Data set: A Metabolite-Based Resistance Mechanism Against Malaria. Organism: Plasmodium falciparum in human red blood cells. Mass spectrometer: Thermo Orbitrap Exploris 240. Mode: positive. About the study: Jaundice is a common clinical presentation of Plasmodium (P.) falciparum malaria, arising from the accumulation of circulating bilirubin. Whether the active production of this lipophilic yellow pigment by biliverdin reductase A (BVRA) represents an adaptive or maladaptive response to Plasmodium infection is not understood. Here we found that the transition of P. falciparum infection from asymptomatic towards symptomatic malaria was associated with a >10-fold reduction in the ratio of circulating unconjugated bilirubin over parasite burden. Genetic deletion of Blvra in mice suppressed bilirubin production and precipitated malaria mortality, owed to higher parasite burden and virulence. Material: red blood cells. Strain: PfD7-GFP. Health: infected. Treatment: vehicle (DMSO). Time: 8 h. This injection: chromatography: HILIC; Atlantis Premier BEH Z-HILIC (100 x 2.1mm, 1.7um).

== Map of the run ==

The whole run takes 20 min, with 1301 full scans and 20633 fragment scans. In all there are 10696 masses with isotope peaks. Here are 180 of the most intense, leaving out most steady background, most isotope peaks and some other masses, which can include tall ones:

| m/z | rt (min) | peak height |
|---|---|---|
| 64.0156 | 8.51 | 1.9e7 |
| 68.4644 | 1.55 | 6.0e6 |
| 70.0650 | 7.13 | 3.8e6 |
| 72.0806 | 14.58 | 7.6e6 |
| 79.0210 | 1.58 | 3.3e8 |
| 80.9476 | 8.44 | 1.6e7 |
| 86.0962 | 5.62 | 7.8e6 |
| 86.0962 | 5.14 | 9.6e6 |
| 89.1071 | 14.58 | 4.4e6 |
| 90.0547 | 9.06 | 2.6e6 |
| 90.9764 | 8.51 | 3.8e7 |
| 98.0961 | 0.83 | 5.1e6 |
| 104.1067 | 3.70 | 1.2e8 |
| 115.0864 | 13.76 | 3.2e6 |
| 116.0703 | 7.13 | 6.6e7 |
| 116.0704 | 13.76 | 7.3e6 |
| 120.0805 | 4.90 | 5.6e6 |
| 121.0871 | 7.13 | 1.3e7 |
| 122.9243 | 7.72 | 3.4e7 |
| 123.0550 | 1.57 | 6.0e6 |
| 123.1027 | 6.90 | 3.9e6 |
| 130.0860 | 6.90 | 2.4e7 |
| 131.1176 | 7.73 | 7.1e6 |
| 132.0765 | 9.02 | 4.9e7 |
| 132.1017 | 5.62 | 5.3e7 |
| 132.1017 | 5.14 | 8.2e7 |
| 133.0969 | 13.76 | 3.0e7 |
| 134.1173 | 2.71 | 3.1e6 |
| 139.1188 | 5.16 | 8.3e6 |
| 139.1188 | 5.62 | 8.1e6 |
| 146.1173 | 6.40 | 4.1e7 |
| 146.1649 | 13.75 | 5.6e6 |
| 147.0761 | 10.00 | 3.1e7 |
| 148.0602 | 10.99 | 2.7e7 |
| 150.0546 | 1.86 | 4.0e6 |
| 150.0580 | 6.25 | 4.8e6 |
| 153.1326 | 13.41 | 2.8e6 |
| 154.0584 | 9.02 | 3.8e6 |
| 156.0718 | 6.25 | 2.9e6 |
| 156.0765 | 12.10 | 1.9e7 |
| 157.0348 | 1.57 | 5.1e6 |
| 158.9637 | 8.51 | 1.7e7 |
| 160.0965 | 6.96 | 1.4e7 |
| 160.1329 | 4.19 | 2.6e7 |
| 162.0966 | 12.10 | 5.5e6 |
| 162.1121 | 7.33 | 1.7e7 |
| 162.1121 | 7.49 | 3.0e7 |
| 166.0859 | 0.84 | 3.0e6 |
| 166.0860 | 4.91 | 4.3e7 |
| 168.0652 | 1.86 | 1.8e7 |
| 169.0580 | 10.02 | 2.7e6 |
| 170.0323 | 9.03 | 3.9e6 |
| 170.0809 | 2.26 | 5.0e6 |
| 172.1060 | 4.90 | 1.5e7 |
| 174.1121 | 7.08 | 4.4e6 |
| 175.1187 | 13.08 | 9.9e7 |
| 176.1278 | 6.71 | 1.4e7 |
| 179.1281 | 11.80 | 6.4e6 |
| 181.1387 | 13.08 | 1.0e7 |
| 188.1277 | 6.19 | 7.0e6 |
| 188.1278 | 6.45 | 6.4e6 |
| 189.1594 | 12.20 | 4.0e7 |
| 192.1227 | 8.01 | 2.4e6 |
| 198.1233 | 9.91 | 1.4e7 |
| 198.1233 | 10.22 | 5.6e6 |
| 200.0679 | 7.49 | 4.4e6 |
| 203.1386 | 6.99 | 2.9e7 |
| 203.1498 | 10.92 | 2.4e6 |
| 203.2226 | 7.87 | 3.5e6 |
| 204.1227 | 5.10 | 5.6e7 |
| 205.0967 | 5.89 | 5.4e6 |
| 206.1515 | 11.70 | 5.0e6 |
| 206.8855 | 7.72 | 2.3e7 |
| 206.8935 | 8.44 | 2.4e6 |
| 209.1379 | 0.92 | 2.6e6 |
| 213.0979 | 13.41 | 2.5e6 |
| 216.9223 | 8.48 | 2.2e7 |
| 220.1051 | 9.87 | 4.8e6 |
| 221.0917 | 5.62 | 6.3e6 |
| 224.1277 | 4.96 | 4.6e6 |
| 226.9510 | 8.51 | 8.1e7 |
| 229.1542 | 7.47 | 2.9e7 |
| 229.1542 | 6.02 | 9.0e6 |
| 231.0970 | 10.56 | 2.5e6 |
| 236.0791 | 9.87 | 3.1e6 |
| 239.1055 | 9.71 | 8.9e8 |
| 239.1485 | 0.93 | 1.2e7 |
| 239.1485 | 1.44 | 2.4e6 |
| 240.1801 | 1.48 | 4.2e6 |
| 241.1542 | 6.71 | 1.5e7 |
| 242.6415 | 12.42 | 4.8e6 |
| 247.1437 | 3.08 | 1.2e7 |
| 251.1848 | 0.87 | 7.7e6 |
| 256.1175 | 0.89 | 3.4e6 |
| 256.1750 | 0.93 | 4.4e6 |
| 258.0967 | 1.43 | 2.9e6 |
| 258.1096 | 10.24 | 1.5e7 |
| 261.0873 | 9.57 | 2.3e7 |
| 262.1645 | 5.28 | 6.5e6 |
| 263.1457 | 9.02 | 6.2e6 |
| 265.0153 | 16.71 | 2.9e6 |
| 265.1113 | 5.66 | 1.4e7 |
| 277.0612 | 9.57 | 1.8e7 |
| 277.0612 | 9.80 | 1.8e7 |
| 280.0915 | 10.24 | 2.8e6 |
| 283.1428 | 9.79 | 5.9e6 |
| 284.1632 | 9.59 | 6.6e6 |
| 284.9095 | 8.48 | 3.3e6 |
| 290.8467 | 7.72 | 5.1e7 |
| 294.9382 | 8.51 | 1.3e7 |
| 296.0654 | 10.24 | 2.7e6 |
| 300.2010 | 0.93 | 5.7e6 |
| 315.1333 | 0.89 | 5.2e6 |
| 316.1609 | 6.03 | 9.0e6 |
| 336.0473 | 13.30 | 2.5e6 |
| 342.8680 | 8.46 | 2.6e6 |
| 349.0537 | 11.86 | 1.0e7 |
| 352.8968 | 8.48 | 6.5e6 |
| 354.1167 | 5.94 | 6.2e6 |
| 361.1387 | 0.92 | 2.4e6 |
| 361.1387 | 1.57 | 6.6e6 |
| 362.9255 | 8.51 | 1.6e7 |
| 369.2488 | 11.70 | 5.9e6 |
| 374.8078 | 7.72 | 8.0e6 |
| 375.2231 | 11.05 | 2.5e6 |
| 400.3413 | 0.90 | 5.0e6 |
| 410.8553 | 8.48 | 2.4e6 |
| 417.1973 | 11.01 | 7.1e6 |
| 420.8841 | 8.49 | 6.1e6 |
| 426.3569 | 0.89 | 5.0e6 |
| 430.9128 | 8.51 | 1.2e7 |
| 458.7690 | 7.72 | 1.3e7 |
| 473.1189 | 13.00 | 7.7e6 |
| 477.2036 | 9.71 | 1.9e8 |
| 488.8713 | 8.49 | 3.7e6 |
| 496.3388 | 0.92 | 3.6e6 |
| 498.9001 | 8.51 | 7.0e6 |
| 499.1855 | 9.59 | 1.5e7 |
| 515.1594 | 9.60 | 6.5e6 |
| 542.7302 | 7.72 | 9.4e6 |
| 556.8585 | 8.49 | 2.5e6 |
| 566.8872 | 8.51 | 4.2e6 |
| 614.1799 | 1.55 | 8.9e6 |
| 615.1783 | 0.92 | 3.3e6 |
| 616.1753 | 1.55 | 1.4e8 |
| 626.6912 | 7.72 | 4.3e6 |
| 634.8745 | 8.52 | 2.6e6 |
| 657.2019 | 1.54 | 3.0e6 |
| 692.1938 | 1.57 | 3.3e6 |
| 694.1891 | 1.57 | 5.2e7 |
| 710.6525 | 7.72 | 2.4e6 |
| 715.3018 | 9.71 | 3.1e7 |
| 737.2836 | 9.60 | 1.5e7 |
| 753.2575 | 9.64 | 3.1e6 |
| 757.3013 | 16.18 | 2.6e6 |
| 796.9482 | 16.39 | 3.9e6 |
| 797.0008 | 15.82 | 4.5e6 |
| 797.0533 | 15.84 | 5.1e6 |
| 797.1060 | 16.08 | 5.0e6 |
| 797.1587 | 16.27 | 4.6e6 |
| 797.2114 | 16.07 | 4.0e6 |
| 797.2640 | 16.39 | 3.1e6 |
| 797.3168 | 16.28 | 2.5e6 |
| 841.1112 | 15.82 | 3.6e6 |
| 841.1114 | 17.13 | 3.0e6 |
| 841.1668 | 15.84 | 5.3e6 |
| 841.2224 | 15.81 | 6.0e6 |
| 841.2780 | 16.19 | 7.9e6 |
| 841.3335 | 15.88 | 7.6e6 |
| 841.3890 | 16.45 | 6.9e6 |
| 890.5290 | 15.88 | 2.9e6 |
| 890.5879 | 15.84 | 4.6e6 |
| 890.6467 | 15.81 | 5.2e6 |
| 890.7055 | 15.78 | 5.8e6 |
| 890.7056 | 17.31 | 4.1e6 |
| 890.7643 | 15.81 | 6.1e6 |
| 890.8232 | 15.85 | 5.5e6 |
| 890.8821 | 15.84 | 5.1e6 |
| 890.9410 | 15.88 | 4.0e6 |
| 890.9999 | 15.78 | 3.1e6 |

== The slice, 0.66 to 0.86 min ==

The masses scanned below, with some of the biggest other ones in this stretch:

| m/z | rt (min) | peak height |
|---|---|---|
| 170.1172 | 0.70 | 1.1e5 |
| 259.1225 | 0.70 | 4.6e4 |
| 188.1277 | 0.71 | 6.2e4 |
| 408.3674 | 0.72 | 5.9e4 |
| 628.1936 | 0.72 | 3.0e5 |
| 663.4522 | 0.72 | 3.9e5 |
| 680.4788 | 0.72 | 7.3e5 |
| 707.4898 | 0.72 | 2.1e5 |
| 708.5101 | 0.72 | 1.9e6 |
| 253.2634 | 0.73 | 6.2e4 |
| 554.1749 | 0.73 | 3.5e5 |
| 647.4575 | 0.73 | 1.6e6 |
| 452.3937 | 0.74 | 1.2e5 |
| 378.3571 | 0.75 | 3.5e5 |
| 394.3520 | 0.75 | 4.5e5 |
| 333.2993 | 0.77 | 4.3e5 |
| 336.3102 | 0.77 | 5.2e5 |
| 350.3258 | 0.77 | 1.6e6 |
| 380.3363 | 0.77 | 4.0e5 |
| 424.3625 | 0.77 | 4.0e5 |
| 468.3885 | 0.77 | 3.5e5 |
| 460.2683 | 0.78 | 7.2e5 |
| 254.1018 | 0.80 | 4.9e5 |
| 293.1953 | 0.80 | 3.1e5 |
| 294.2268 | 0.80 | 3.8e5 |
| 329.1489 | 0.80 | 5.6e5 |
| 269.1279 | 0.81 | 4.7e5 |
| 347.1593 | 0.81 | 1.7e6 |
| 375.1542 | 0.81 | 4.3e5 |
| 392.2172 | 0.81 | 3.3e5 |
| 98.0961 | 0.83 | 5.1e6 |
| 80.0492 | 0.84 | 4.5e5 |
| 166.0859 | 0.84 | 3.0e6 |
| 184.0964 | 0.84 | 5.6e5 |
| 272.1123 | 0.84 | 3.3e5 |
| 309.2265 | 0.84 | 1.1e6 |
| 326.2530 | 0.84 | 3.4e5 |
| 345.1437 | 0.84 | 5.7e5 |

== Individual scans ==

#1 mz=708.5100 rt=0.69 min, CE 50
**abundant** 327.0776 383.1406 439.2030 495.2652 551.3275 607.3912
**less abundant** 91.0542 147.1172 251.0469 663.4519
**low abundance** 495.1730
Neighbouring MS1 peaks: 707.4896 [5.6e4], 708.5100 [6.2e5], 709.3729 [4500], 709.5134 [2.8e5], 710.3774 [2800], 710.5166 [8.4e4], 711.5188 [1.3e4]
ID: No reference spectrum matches. Ranked ion formulas (unconfirmed): C44H71NO4P+ 0.41. Small ions: 91.0542 C7H7+.

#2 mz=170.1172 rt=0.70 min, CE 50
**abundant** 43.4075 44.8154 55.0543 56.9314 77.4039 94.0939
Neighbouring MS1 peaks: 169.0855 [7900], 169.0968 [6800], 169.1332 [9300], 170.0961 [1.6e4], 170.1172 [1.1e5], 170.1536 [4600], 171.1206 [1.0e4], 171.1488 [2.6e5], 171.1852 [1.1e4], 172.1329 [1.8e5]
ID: The ion is C9H16NO2+. Much of the strong signal is not assigned to this ion.

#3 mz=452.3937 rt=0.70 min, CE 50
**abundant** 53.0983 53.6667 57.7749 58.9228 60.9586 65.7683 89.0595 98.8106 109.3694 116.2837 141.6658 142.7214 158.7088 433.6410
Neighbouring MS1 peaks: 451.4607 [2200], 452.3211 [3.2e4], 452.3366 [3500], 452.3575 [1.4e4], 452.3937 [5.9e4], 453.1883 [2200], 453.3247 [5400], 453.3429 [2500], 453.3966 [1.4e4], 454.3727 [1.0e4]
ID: The ion is C24H54NO6+. A better scan would help confirm this. Much of the strong signal is not assigned to this ion.

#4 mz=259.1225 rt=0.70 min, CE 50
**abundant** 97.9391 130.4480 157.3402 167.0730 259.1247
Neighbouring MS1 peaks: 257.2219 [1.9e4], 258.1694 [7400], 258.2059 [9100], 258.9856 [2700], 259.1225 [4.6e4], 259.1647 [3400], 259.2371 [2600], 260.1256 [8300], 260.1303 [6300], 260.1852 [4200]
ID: Ion formula probably C18H15N2+. A better scan would help confirm this.
Peaks: m/z 259.1247 C18H15N2+ (precursor); m/z 167.0730 C12H9N+•

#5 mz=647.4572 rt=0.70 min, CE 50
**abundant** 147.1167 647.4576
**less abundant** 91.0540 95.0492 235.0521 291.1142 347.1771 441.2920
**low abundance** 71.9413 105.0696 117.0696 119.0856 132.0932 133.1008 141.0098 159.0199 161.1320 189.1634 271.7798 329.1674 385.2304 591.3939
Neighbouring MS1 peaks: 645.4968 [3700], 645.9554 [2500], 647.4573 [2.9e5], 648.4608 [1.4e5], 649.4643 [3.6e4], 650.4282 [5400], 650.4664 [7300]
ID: Tentatively Irgafos 168, CC(C)(C)c1ccc(OP(Oc2ccc(C(C)(C)C)cc2C(C)(C)C)Oc2ccc(C(C)(C)C)cc2C(C)(C)C)c(C(C)(C)C)c1 (C42H63O3P, [M+H]+). Likely class: Benzene and substituted derivatives.
Peaks: m/z 647.4576 C42H64O3P+ (precursor); m/z 591.3939 C38H56O3P+ (C4H8 lost); m/z 347.1771 C20H28O3P+; m/z 291.1142 C16H20O3P+; m/z 235.0521 C12H12O3P+; m/z 189.1634 C14H21+; m/z 161.1320 C12H17+; m/z 159.0199 C6H8O3P+; m/z 147.1167 C11H15+; m/z 133.1008 C10H13+; m/z 119.0856 C9H11+; m/z 117.0696 C9H9+; m/z 105.0696 C8H9+; m/z 91.0540 C7H7+
Structure candidates for C42H63O3P [M+H]+, most likely first: 0.59 Irgafos 168, CC(C)(C)c1ccc(OP(Oc2ccc(C(C)(C)C)cc2C(C)(C)C)Oc2ccc(C(C)(C)C)cc2C(C)(C)C)c(C(C)(C)C)c1; 0.03 tris(3,5-ditert-butylphenyl) phosphite, CC(C)(C)c1cc(OP(Oc2cc(C(C)(C)C)cc(C(C)(C)C)c2)Oc2cc(C(C)(C)C)cc(C(C)(C)C)c2)cc(C(C)(C)C)c1; 0.03 tris(2,5-ditert-butylphenyl) phosphite, CC(C)(C)c1ccc(C(C)(C)C)c(OP(Oc2cc(C(C)(C)C)ccc2C(C)(C)C)Oc2cc(C(C)(C)C)ccc2C(C)(C)C)c1; 0.35 something else

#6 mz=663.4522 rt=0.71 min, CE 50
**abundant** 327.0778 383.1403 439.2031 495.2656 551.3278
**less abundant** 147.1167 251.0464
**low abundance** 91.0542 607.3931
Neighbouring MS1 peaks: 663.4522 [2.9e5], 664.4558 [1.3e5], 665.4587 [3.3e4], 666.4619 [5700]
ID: Likely Tris(2,4-di-tert-butylphenyl)phosphate, CC(C)(C)c1ccc(OP(=O)(Oc2ccc(C(C)(C)C)cc2C(C)(C)C)Oc2ccc(C(C)(C)C)cc2C(C)(C)C)c(C(C)(C)C)c1 or a close isomer (C42H63O4P, [M+H]+). Likely class: Organic phosphoric acids and derivatives.
Peaks: m/z 551.3278 C34H48O4P+; m/z 495.2656 C30H40O4P+; m/z 439.2031 C26H32O4P+; m/z 383.1403 C22H24O4P+; m/z 327.0778 C18H16O4P+; m/z 251.0464 C12H12O4P+; m/z 147.1167 C11H15+; m/z 91.0542 C7H7+
Structure candidates for C42H63O4P [M+H]+, most likely first: 0.46 Tris(2,4-di-tert-butylphenyl)phosphate, CC(C)(C)c1ccc(OP(=O)(Oc2ccc(C(C)(C)C)cc2C(C)(C)C)Oc2ccc(C(C)(C)C)cc2C(C)(C)C)c(C(C)(C)C)c1; 0.05 tris(3,5-ditert-butylphenyl) phosphate, CC(C)(C)c1cc(OP(=O)(Oc2cc(C(C)(C)C)cc(C(C)(C)C)c2)Oc2cc(C(C)(C)C)cc(C(C)(C)C)c2)cc(C(C)(C)C)c1; 0.05 tris[2-(2,4,4-trimethylpentan-2-yl)phenyl] phosphate, CC(C)(C)CC(C)(C)c1ccccc1OP(=O)(Oc1ccccc1C(C)(C)CC(C)(C)C)Oc1ccccc1C(C)(C)CC(C)(C)C; 0.44 something else

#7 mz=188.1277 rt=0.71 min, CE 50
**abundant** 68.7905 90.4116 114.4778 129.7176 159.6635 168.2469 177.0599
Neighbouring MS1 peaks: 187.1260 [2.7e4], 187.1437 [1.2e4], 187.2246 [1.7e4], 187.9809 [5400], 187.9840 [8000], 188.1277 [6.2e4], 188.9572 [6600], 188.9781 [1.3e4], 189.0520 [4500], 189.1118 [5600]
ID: Ion formula probably C9H18NO3+. A better scan would help confirm this. Much of the strong signal is not assigned to this ion.

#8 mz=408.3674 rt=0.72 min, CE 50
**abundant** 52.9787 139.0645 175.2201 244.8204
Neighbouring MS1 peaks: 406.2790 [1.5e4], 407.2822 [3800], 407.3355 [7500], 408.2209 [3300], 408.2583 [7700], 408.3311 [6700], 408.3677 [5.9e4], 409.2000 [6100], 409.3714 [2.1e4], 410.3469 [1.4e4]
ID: Ion formula probably C22H50NO5+. A better scan would help confirm this. Much of the strong signal is not assigned to this ion.

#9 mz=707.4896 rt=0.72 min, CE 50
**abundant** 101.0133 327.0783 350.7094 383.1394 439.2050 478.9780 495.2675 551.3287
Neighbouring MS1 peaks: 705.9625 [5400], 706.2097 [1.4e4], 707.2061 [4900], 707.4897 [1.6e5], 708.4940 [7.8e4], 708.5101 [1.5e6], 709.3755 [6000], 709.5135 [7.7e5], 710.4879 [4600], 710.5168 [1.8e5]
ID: Ion formula probably C35H72NaO12+. Another ion of the same compound would help confirm this. Much of the strong signal is not assigned to this ion.

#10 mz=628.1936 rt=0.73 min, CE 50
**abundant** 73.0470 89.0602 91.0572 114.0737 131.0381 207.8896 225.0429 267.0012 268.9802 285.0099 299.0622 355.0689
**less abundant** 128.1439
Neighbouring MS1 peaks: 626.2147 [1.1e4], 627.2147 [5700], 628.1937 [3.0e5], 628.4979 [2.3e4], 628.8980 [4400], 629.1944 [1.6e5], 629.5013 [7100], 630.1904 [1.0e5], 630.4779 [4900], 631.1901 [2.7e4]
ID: Reads as siloxane background ion.

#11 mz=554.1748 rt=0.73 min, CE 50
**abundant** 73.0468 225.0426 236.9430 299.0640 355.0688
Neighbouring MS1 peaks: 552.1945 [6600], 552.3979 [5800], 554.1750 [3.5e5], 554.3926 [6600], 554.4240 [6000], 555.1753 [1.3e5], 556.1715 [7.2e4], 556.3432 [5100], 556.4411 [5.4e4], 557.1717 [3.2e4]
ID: Reads as siloxane background ion.

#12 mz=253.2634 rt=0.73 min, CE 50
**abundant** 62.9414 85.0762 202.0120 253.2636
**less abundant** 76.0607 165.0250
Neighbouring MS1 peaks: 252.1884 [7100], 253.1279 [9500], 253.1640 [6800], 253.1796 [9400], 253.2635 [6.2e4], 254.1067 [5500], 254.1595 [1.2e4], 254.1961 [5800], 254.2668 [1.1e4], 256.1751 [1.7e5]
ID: Ion formula probably C16H33N2+. A better scan would help confirm this.

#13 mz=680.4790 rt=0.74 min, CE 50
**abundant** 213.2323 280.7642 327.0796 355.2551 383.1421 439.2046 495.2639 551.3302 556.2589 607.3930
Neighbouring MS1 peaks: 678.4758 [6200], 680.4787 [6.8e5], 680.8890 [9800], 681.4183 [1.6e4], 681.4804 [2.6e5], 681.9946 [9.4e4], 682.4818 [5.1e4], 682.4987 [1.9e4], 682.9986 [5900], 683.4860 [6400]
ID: Tentatively Tris(2,4-di-tert-butylphenyl)phosphate, CC(C)(C)c1ccc(OP(=O)(Oc2ccc(C(C)(C)C)cc2C(C)(C)C)Oc2ccc(C(C)(C)C)cc2C(C)(C)C)c(C(C)(C)C)c1 or a related isomer (C42H63O4P, [M+NH4]+).

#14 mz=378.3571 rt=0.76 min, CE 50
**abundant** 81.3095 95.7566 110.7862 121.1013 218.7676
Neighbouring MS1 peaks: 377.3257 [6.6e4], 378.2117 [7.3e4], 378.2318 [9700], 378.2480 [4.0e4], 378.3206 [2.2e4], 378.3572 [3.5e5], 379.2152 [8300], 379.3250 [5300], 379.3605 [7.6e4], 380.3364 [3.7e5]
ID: The ion is C21H48NO4+. A better scan would help confirm this. Much of the strong signal is not assigned to this ion.

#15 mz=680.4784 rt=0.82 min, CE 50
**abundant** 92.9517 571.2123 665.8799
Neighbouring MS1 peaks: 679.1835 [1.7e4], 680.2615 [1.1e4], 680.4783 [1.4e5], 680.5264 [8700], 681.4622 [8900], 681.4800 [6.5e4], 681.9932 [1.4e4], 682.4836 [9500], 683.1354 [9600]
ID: The ion is C42H67NO4P+. A better scan would help confirm this. Much of the strong signal is not assigned to this ion.

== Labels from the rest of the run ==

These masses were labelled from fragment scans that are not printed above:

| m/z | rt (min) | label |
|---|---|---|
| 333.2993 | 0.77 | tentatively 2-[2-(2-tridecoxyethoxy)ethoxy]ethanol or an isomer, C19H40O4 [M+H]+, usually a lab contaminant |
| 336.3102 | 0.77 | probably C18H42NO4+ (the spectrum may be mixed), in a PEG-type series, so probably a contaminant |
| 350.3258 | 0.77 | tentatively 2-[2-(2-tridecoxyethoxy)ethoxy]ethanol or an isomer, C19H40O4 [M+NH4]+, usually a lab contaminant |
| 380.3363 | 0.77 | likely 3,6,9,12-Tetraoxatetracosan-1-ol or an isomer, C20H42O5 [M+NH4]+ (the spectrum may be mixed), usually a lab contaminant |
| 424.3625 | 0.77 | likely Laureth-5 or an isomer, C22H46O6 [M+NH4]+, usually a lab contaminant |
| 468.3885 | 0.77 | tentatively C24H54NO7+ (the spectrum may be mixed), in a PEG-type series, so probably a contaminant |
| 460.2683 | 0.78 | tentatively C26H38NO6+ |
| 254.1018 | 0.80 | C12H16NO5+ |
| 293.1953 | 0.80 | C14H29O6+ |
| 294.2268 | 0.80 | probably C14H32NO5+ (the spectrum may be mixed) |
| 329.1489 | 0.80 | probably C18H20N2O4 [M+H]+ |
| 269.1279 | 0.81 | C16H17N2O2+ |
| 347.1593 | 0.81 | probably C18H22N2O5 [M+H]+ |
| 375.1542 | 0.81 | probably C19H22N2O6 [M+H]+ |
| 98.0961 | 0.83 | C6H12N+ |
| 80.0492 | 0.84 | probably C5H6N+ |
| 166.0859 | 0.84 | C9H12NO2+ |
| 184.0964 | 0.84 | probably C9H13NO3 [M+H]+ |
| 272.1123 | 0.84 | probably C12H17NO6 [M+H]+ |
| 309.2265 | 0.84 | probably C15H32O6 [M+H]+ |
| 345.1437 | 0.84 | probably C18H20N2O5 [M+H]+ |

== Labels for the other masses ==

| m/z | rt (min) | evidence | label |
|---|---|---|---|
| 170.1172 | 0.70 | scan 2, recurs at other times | probably C9H16NO2+ (the spectrum may be mixed) (perhaps background, or a peak's tail) |
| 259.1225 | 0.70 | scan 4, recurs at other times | tentatively C18H15N2+ (perhaps background, or a peak's tail) |
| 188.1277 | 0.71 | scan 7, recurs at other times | tentatively C9H18NO3+ (the spectrum may be mixed) (perhaps background, or a peak's tail) |
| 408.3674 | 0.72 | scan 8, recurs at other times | tentatively C22H50NO5+ (the spectrum may be mixed) (perhaps background, or a peak's tail) |
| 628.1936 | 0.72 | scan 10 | probably a siloxane background ion |
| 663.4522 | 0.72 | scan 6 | likely Tris(2,4-di-tert-butylphenyl)phosphate or an isomer, C42H63O4P [M+H]+, usually a lab contaminant |
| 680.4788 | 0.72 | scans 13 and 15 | tentatively Tris(2,4-di-tert-butylphenyl)phosphate or an isomer, C42H63O4P [M+NH4]+, usually a lab contaminant |
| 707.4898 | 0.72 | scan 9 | tentatively C35H72NaO12+ (the spectrum may be mixed) |
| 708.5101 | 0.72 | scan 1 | unassigned |
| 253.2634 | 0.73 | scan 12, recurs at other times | tentatively C16H33N2+ (perhaps background, or a peak's tail) |
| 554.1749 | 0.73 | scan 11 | probably a siloxane background ion |
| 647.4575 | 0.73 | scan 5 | tentatively Irgafos 168, C42H63O3P [M+H]+, usually a lab contaminant |
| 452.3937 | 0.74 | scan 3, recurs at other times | probably C24H54NO6+ (the spectrum may be mixed) (perhaps background, or a peak's tail) |
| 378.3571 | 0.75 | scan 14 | probably C21H48NO4+ (the spectrum may be mixed) |
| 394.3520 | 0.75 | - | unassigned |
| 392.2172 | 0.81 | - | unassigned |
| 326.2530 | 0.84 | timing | probably [M+NH4]+ of the molecule that gives 309.2265 (C15H32O6) |

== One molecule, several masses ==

- At 0.84 min, 2 masses probably come from one molecule, C15H32O6: 309.2265 [M+H]+ and 326.2530 [M+NH4]+.